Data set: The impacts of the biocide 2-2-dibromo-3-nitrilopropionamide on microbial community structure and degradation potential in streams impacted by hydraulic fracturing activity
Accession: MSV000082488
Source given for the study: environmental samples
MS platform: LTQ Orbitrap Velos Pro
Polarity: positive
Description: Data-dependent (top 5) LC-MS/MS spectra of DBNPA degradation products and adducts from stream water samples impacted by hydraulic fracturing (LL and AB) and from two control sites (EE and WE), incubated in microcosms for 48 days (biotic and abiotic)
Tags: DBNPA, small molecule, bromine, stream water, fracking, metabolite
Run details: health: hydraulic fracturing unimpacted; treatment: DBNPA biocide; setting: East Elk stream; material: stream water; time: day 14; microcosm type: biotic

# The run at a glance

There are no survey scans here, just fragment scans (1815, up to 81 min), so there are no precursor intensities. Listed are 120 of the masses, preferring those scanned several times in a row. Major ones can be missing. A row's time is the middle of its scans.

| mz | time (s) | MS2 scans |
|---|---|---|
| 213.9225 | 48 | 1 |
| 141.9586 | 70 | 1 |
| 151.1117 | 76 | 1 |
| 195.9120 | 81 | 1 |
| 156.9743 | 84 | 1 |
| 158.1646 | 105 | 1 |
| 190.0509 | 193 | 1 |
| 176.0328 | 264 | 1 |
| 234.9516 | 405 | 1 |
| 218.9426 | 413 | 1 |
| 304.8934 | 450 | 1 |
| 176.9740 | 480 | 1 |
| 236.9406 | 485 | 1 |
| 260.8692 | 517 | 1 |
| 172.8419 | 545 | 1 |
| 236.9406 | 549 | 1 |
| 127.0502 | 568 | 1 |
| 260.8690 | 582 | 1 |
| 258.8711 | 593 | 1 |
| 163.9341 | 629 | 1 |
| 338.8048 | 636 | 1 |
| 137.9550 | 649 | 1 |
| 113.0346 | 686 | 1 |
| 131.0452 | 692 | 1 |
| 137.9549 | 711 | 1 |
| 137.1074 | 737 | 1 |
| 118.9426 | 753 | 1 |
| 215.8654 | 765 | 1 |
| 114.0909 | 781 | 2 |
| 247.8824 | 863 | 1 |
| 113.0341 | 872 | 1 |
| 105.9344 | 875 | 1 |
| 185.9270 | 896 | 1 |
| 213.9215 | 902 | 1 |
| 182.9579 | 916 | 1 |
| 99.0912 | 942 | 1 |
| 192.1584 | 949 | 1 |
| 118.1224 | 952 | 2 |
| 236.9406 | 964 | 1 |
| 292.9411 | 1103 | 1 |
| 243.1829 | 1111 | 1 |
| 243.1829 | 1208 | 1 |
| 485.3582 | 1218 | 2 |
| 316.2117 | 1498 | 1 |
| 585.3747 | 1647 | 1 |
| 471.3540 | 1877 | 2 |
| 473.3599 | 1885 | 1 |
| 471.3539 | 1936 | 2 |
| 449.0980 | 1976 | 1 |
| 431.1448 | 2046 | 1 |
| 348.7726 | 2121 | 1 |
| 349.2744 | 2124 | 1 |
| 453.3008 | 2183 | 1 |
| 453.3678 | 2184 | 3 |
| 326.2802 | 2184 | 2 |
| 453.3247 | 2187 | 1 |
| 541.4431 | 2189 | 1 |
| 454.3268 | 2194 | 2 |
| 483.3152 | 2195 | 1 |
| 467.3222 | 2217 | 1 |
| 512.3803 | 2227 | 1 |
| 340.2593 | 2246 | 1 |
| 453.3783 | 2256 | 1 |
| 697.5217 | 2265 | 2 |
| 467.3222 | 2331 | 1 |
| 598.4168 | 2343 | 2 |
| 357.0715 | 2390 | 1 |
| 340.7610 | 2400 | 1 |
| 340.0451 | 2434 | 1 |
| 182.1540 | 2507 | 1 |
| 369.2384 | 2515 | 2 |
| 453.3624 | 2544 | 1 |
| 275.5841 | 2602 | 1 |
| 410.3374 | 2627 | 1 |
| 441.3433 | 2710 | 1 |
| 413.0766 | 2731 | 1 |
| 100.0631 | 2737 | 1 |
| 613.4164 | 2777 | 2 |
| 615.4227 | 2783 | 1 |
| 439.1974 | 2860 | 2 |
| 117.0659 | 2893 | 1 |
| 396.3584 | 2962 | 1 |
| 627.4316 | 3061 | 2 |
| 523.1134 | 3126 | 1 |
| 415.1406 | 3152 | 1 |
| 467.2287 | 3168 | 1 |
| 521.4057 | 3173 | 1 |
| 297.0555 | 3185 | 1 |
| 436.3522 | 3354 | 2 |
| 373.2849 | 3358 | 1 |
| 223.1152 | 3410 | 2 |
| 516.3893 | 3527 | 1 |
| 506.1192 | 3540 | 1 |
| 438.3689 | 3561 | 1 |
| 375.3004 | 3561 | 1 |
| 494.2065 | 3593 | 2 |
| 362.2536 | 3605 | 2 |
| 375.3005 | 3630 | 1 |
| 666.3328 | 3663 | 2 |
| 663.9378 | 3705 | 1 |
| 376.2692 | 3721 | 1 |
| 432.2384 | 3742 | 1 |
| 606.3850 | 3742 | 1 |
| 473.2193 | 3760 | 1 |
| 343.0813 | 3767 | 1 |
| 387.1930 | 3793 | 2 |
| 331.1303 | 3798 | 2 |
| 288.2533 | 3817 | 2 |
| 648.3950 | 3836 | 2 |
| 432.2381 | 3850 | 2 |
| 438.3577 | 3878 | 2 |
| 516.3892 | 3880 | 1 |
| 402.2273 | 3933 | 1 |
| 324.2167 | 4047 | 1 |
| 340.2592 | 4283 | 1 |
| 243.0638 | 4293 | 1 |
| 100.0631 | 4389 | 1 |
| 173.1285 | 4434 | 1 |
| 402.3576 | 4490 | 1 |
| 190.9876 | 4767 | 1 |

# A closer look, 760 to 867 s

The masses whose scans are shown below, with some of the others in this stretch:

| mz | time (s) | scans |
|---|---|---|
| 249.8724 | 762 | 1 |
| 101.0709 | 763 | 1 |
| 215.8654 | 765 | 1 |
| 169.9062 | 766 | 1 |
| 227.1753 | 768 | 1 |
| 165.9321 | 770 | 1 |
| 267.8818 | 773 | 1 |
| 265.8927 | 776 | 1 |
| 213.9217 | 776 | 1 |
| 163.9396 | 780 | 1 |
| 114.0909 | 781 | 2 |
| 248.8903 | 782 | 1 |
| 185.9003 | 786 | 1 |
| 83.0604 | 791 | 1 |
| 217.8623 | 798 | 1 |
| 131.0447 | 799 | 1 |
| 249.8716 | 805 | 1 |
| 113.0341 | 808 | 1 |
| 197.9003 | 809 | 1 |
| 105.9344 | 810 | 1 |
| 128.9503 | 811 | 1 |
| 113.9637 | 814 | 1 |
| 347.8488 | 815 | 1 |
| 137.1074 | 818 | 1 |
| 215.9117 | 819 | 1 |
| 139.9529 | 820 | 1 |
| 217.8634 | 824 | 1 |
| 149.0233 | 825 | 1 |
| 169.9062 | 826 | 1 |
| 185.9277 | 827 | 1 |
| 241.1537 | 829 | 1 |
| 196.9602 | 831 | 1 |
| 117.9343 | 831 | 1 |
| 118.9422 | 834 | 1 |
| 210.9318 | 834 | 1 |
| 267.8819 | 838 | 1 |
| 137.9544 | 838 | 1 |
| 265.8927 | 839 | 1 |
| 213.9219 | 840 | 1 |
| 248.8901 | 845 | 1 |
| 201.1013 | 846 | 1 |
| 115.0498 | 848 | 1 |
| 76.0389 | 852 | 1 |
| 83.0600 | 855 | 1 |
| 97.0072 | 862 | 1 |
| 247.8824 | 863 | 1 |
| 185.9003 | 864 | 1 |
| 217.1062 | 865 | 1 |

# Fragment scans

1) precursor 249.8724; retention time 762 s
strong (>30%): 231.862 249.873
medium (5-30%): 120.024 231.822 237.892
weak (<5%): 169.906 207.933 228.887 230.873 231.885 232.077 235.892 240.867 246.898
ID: Likely inorganic or metal-containing ion.

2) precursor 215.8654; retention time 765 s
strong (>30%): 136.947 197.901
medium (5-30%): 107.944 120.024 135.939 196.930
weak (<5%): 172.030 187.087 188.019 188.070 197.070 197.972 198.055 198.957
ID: Likely inorganic or metal-containing ion.

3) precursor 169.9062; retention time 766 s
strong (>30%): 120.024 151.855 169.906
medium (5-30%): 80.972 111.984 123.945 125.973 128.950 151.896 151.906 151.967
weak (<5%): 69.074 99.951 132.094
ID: Likely inorganic or metal-containing ion.

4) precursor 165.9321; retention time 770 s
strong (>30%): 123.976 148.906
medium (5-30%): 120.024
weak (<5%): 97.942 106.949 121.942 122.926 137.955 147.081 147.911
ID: Ion formula probably C3H5BrNS+.
Peak formulas, by exact mass:
  m/z 148.906 C3H2BrS+ (loss of NH3)

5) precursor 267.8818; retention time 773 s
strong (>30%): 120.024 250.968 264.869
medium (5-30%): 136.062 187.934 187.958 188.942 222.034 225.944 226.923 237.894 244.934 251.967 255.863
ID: Likely inorganic or metal-containing ion.

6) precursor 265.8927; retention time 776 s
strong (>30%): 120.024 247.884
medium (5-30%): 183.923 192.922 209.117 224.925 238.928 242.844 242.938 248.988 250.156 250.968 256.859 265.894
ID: Likely inorganic or metal-containing ion.

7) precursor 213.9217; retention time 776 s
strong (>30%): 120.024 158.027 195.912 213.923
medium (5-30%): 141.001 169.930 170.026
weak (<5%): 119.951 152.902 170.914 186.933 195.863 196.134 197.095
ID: C5H3Cl3NO2+; most likely C5H2Cl3NO2 as [M+H]+. No structure assigned.
Peak formulas, by exact mass:
  m/z 195.912 C5HCl3NO+ (loss of H2O)
  m/z 213.923 C5H3Cl3NO2+ (precursor)
Structure candidates for C5H2Cl3NO2 [M+H]+, most likely first:
  3,4,5-trichloro-1H-pyrrole-2-carboxylic acid, O=C(O)c1[nH]c(Cl)c(Cl)c1Cl, p=0.29
  1,4,5-trichloropyrrole-2-carboxylic acid, O=C(O)c1cc(Cl)c(Cl)n1Cl, p=0.04
  O=C(O)c1c(Cl)[nH]c(Cl)c1Cl (in silico), p=0.03
  other, p=0.64

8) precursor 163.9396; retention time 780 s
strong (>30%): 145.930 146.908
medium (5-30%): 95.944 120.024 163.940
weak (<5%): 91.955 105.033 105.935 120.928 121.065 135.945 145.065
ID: Likely inorganic or metal-containing ion.

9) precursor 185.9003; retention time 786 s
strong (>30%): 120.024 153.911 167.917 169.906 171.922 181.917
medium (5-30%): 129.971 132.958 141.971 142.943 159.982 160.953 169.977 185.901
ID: Likely inorganic or metal-containing ion.

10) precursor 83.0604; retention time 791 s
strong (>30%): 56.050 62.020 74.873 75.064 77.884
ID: C4H7N2+; most likely C4H6N2 as [M+H]+. No structure assigned. Much of the strong signal is not assigned to this ion.

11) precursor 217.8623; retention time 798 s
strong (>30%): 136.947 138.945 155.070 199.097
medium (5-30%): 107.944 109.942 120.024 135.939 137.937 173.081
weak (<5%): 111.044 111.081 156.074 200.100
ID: Likely inorganic or metal-containing ion.

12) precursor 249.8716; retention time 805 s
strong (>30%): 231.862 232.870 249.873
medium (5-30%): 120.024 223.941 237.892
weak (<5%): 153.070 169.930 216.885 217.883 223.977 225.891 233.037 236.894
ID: Likely inorganic or metal-containing ion.

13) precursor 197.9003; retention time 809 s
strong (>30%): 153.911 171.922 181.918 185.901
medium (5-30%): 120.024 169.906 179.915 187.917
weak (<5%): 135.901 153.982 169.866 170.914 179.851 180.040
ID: Likely inorganic or metal-containing ion.

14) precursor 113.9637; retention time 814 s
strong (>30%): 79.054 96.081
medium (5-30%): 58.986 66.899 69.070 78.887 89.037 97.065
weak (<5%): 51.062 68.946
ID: Unknown.

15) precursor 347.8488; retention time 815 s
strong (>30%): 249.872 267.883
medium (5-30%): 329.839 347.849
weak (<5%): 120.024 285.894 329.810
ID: Likely inorganic or metal-containing ion.

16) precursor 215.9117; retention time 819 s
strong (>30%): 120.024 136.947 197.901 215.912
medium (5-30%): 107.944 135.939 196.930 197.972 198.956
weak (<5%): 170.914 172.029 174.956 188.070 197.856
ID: Likely inorganic or metal-containing ion.

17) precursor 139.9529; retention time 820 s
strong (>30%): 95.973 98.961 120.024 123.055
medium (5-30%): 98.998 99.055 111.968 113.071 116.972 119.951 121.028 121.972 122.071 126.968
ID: No confident match or formula.

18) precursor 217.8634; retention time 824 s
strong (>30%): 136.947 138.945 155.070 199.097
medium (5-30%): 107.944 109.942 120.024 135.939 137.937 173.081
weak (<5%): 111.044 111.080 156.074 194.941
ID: Likely inorganic or metal-containing ion.

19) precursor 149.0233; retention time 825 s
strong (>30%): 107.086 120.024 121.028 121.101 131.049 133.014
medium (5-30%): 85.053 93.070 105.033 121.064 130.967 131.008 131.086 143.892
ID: Ion formula probably C8H5O3+. This spectrum alone may not be enough to confirm it. Much of the strong signal is not assigned to this ion.

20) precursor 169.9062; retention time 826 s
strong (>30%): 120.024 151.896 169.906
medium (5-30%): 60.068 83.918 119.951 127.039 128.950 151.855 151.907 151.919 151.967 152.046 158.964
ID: Likely inorganic or metal-containing ion.

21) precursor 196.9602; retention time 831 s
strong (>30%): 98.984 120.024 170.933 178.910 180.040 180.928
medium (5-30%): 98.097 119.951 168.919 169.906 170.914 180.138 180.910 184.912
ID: Mass differences fit H3PO4 to 98.984.

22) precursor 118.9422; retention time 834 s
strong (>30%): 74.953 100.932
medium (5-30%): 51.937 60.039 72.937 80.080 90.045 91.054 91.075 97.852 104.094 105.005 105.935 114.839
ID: Likely inorganic or metal-containing ion.

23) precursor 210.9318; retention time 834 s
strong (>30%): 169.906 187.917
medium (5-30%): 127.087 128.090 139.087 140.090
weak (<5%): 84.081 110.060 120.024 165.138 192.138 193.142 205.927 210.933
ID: Likely inorganic or metal-containing ion.

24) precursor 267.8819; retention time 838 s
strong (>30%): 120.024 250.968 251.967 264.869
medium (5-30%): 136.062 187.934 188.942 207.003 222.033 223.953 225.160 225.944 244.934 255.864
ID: Likely inorganic or metal-containing ion.

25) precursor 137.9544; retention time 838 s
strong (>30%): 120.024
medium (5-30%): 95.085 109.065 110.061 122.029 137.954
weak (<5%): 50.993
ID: Not annotated.

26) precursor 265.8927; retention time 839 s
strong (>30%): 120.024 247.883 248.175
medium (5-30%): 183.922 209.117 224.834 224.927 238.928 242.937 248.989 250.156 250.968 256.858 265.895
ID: Likely inorganic or metal-containing ion.

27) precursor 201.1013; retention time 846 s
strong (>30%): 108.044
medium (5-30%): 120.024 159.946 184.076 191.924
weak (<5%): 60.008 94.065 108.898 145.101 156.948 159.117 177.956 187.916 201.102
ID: Ion formula probably C12H13N2O+. This spectrum alone may not be enough to confirm it.
Peak formulas, by exact mass:
  m/z 108.044 C6H6NO+ (loss of C6H7N)
  m/z 184.076 C12H10NO+ (loss of NH3)
  m/z 201.102 C12H13N2O+ (precursor)
Structure candidates for C12H12N2O [M+H]+, most likely first:
  4,4`-Oxydianiline, Nc1ccc(Oc2ccc(N)cc2)cc1, p=0.13
  2-(2-aminophenoxy)aniline, Nc1ccccc1Oc1ccccc1N, p=0.08
  other, p=0.79

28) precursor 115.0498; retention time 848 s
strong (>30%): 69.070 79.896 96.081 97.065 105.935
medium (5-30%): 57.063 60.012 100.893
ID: C4H7N2O2+; most likely C4H6N2O2 as [M+H]+. No structure assigned. Much of the strong signal is not assigned to this ion.

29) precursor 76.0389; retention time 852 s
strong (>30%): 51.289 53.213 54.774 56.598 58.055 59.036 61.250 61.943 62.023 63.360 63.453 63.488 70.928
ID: Ion formula probably C2H6NO2+. Much of the strong signal is not assigned to this ion.

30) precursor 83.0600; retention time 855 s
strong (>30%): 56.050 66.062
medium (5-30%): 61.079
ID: C4H7N2+; most likely C4H6N2 as [M+H]+. No structure assigned.
Peak formulas, by exact mass:
  m/z 56.050 C3H6N+ (loss of HCN)
Structure candidates for C4H6N2 [M+H]+, most likely first:
  Fomepizole, Cc1cn[nH]c1, p=0.30
  1-Methylimidazole, Cn1ccnc1, p=0.06
  4-methylimidazole, Cc1cnc[nH]1, p=0.03
  other, p=0.61

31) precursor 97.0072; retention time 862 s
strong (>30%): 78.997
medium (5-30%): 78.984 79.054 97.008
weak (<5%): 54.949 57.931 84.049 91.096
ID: Mass differences fit H2O to 78.997.

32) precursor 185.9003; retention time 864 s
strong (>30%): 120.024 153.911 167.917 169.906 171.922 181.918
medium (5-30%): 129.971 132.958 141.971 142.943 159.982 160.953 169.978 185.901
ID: Likely inorganic or metal-containing ion.

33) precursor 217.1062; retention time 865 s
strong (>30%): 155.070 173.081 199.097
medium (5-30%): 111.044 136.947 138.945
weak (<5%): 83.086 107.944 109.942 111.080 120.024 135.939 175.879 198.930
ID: Ion formula probably C10H17O5+. This spectrum alone may not be enough to confirm it.
Peak formulas, by exact mass:
  m/z 111.044 C6H7O2+ (loss of C4H10O3)
  m/z 155.070 C8H11O3+ (loss of C2H6O2)
  m/z 173.081 C8H13O4+ (loss of C2H4O)
  m/z 199.097 C10H15O4+ (loss of H2O)
Structure candidates, most likely first:
  bis(2-hydroxyethyl) hexanedioate, O=C(CCCCC(=O)OCCO)OCCO as [M+H-H2O]+, p=0.09
  Lactone G (AA-DEG), O=C1CCCCC(=O)OCCOCCO1 as [M+H]+, p=0.09
  6-[2-(2-hydroxyethoxy)ethoxy]-6-oxohexanoic acid, O=C(O)CCCCC(=O)OCCOCCO as [M+H-H2O]+, p=0.06
  other, p=0.76

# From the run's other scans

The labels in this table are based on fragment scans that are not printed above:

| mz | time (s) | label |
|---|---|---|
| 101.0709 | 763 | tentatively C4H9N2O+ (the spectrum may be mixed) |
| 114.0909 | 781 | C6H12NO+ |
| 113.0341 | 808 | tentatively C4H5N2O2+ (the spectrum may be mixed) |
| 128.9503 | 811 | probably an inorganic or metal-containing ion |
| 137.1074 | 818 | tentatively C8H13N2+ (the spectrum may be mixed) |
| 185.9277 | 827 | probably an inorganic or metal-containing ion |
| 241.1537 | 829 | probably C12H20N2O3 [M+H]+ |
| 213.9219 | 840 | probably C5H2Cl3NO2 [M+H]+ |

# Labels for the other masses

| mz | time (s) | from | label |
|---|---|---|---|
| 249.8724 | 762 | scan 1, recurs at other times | probably an inorganic or metal-containing ion (perhaps background, or a peak's tail) |
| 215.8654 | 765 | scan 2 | probably an inorganic or metal-containing ion |
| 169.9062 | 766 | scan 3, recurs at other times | probably an inorganic or metal-containing ion (perhaps background, or a peak's tail) |
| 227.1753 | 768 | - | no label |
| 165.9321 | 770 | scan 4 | tentatively C3H5BrNS+ |
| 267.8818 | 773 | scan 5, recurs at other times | probably an inorganic or metal-containing ion (perhaps background, or a peak's tail) |
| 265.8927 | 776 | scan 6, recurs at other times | probably an inorganic or metal-containing ion (perhaps background, or a peak's tail) |
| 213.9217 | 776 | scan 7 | probably C5H2Cl3NO2 [M+H]+ |
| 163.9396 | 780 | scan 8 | probably an inorganic or metal-containing ion |
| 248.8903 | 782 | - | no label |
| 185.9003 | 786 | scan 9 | probably an inorganic or metal-containing ion |
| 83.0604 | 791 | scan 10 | probably C4H6N2 [M+H]+ (the spectrum may be mixed) |
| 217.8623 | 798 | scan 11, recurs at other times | probably an inorganic or metal-containing ion (perhaps background, or a peak's tail) |
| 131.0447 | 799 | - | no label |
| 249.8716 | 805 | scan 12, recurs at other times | probably an inorganic or metal-containing ion (perhaps background, or a peak's tail) |
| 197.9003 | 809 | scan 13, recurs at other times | probably an inorganic or metal-containing ion (perhaps background, or a peak's tail) |
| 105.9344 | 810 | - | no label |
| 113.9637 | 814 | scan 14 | no label |
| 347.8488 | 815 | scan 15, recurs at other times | probably an inorganic or metal-containing ion (perhaps background, or a peak's tail) |
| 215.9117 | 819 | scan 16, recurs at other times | probably an inorganic or metal-containing ion (perhaps background, or a peak's tail) |
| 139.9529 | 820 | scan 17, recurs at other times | no label (perhaps background, or a peak's tail) |
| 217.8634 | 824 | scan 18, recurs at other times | probably an inorganic or metal-containing ion (perhaps background, or a peak's tail) |
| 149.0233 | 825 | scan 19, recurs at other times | tentatively C8H5O3+ (the spectrum may be mixed) (perhaps background, or a peak's tail) |
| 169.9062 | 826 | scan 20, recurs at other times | probably an inorganic or metal-containing ion (perhaps background, or a peak's tail) |
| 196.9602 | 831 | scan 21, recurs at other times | no label (perhaps background, or a peak's tail) |
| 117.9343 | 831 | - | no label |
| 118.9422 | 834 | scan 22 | probably an inorganic or metal-containing ion |
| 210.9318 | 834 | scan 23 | probably an inorganic or metal-containing ion |
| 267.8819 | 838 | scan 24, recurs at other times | probably an inorganic or metal-containing ion (perhaps background, or a peak's tail) |
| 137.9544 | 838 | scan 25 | no label |
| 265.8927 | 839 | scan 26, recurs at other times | probably an inorganic or metal-containing ion (perhaps background, or a peak's tail) |
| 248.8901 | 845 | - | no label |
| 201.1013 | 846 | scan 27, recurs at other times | tentatively C12H13N2O+ (perhaps background, or a peak's tail) |
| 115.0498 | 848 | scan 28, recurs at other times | probably C4H6N2O2 [M+H]+ (the spectrum may be mixed) (perhaps background, or a peak's tail) |
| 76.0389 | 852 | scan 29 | tentatively C2H6NO2+ (the spectrum may be mixed) |
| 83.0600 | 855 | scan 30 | probably C4H6N2 [M+H]+ |
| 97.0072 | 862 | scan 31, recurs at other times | no label (perhaps background, or a peak's tail) |
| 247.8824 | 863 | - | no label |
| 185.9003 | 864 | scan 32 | probably an inorganic or metal-containing ion |
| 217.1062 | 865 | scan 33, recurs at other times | tentatively C10H17O5+ (perhaps background, or a peak's tail) |